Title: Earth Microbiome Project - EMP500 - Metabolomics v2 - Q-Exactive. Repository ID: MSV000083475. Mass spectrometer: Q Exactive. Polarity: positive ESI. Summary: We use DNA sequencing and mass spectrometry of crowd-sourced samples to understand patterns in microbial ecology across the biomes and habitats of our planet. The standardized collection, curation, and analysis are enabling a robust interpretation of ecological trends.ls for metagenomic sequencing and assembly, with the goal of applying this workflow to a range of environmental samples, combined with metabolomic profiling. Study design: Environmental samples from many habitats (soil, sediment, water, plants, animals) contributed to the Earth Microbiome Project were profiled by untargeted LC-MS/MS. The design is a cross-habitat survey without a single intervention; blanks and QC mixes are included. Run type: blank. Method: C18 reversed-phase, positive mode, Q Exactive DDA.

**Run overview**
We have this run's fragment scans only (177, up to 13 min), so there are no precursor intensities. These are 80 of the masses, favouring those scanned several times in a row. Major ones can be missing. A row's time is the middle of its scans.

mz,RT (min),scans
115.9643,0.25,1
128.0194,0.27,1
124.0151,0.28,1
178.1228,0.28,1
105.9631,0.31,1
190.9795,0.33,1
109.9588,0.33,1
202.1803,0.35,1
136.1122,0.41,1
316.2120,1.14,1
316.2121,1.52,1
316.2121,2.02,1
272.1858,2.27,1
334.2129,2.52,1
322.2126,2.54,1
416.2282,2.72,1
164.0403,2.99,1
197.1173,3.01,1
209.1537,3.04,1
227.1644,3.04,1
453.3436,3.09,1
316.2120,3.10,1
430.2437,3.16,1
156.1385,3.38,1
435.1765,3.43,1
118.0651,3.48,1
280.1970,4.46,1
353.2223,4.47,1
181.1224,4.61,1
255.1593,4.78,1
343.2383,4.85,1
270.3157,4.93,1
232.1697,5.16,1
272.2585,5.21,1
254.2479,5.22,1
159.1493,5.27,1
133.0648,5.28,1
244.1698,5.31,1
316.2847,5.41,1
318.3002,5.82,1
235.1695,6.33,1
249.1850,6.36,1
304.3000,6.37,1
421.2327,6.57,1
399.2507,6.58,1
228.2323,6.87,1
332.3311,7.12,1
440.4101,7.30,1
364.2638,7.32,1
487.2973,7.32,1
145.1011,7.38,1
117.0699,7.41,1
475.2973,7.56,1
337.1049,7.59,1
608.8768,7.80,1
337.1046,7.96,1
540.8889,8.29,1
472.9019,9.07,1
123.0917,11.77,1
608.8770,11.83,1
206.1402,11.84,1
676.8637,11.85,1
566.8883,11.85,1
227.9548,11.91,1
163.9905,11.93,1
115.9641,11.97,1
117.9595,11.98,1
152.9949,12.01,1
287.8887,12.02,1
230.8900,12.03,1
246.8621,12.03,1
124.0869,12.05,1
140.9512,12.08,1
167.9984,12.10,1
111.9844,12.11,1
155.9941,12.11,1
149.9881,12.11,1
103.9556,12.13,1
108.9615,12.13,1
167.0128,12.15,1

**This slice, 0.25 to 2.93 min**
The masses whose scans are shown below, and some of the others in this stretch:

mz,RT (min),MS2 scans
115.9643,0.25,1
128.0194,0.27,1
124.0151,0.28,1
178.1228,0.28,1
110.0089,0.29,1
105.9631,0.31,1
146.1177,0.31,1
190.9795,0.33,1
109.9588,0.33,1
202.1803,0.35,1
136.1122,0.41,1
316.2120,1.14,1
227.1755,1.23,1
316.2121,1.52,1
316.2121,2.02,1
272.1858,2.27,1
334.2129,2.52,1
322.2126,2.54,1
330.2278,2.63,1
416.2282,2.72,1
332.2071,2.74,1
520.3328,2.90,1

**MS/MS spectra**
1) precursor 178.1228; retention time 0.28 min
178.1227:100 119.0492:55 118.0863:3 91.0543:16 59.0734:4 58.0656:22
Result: Composition C11H16NO+; not identified further. Estimated probability 1.00.
Ranked candidates for C11H16NO [M]+: (3-formylphenyl)methyl-trimethylazanium, C[N+](C)(C)Cc1cccc(C=O)c1 (34%); (2-formylphenyl)methyl-trimethylazanium, C[N+](C)(C)Cc1ccccc1C=O (27%); trimethyl(phenacyl)azanium, C[N+](C)(C)CC(=O)c1ccccc1 (16%); (4-formylphenyl)methyl-trimethylazanium, C[N+](C)(C)Cc1ccc(C=O)cc1 (4%); other (19%)
Peak assignments: 178.1227 C11H16NO+ precursor; 119.0492 C8H7O+ (loss of C3H9N); 91.0543 C7H7+ (loss of C4H9NO); 58.0656 C3H8N+

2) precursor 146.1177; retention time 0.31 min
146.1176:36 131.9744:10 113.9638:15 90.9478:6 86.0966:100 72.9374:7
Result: Composition C7H16NO2+; not identified further. Estimated probability 0.99. Class: Carboxylic acids and derivatives.
Peak assignments: 146.1176 C7H16NO2+ precursor; 86.0966 C5H12N+ (loss of C2H4O2)

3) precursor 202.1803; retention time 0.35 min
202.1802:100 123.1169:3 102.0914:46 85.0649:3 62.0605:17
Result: 4-Hydroxy-1-(2-hydroxyethyl)-2,2,6,6-tetramethylpiperidine, C11H23NO2, [M+H]+, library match (level 2). SMILES CC1(C)CC(O)CC(C)(C)N1CCO.
Peak assignments: 202.1802 C11H24NO2+ precursor; 123.1169 C9H15+; 102.0914 C5H12NO+; 85.0649 C5H9O+; 62.0605 C2H8NO+

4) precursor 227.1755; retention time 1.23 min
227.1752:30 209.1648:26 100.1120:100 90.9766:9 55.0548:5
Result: Composition C12H23N2O2+; not identified further. Estimated probability 1.00.
Peak assignments: 227.1752 C12H23N2O2+ precursor; 209.1648 C12H21N2O+ (loss of H2O); 100.1120 C6H14N+; 55.0548 C4H7+

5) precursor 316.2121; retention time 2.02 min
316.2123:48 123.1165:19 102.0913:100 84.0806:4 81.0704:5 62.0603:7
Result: Ion C16H30NO5+, likely [M+H]+ of C16H29NO5; structure open. Estimated probability 0.90. Class: Fatty Acyls.
Ranked candidates for C16H29NO5 [M+H]+: COC(=O)CCC(=O)OCCN1C(C)(C)CC(O)CC1(C)C (11%); CC1(C)CC(OC(=O)CCCC(=O)O)CC(C)(C)N1CCO (in silico) (3%); COC(=O)CCC(=O)OC1CC(C)(C)N(CCO)C(C)(C)C1 (in silico) (3%); other (83%)
Peak assignments: 316.2123 C16H30NO5+ precursor; 123.1165 C9H15+; 102.0913 C5H12NO+; 84.0806 C5H10N+; 81.0704 C6H9+; 62.0603 C2H8NO+

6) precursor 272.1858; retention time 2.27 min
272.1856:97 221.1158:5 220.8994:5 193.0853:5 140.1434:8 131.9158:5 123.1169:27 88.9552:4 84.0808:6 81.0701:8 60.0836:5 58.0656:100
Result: Ion C14H26NO4+, likely [M+H]+ of C14H25NO4; structure open. Estimated probability 0.96. Class: Fatty Acyls.
Ranked candidates for C14H25NO4 [M+H]+: COC(=O)CCC(=O)OC1CC(C)(C)NC(C)(C)C1 (25%); CC1(C)CC(OC(=O)CCCC(=O)O)CC(C)(C)N1 (23%); CC(CC(=O)OC1CC(C)(C)NC(C)(C)C1)C(=O)O (4%); other (48%)
Peak assignments: 272.1856 C14H26NO4+ precursor; 140.1434 C9H18N+; 123.1169 C9H15+; 84.0808 C5H10N+; 81.0701 C6H9+; 58.0656 C3H8N+

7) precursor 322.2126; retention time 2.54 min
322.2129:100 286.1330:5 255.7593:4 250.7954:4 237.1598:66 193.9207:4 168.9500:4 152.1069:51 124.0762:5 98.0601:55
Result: Ion C17H28N3O3+, likely [M+H]+ of C17H27N3O3; structure open. Estimated probability 0.72.
Peak assignments: 322.2129 C17H28N3O3+ precursor; 237.1598 C13H21N2O2+ (loss of C4H7NO); 152.1069 C9H14NO+; 124.0762 C7H10NO+; 98.0601 C5H8NO+

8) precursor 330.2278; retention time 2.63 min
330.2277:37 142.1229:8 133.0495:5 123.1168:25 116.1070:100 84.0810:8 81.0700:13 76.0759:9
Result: Ion C17H32NO5+, likely [M+H]+ of C17H31NO5; structure open. Estimated probability 0.97. Class: Fatty Acyls.
Ranked candidates for C17H31NO5 [M+H]+: COCCN1C(C)(C)CC(OC(=O)CCCC(=O)O)CC1(C)C (in silico) (9%); COCCN1C(C)(C)CC(OC(=O)CCC(=O)OC)CC1(C)C (in silico) (6%); other (85%)
Peak assignments: 330.2277 C17H32NO5+ precursor; 142.1229 C8H16NO+; 133.0495 C5H9O4+; 123.1168 C9H15+; 116.1070 C6H14NO+; 84.0810 C5H10N+; 81.0700 C6H9+; 76.0759 C3H10NO+

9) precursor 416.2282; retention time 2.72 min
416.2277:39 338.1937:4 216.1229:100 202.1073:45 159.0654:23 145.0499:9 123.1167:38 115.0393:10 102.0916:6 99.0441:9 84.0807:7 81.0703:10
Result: Ion C20H34NO8+, likely [M+H]+ of C20H33NO8; structure open. Estimated probability 0.95.
Peak assignments: 416.2277 C20H34NO8+ precursor; 216.1229 C10H18NO4+; 202.1073 C9H16NO4+; 159.0654 C7H11O4+; 145.0499 C6H9O4+; 123.1167 C9H15+; 115.0393 C5H7O3+; 102.0916 C5H12NO+; 99.0441 C5H7O2+; 84.0807 C5H10N+; 81.0703 C6H9+

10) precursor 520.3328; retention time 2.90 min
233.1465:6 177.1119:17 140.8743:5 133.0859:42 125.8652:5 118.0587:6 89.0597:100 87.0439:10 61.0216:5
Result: undecaethylene glycol, OCCOCCOCCOCCOCCOCCOCCOCCOCCOCCOCCO; C22H46O12, [M+NH4]+. No standard was run. Estimated probability 0.94. Class: Organooxygen compounds.
Ranked candidates for C22H46O12 [M+NH4]+: undecaethylene glycol, OCCOCCOCCOCCOCCOCCOCCOCCOCCOCCOCCO (94%); other (6%)
Peak assignments: 177.1119 C8H17O4+ from *CCOCCOCCOCCO; 133.0859 C6H13O3+ from *CCOCCOCCO; 89.0597 C4H9O2+ from *CCOCCO; 87.0439 C4H7O2+

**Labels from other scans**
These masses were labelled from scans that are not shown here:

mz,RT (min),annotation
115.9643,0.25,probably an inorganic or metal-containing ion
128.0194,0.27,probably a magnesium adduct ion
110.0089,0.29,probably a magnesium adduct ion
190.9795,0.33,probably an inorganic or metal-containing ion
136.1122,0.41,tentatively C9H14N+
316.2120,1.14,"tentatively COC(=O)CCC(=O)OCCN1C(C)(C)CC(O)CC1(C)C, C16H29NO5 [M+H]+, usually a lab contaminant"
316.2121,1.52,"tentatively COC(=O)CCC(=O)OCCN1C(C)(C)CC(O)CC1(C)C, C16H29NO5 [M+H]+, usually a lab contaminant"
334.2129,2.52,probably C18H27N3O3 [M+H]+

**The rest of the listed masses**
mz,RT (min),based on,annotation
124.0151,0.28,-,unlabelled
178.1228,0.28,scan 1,C11H16NO+
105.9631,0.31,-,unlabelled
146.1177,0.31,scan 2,C7H16NO2+
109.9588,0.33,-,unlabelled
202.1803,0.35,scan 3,"putatively 4-Hydroxy-1-(2-hydroxyethyl)-2,2,6,6-tetramethylpiperidine, C11H23NO2 [M+H]+, usually a lab contaminant"
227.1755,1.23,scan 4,C12H23N2O2+
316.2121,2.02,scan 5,probably C16H29NO5 [M+H]+
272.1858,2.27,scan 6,probably C14H25NO4 [M+H]+
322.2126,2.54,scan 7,probably C17H27N3O3 [M+H]+
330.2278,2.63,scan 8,probably C17H31NO5 [M+H]+
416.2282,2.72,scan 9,probably C20H33NO8 [M+H]+
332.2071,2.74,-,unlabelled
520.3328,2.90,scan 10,"undecaethylene glycol, C22H46O12 [M+NH4]+, usually a lab contaminant"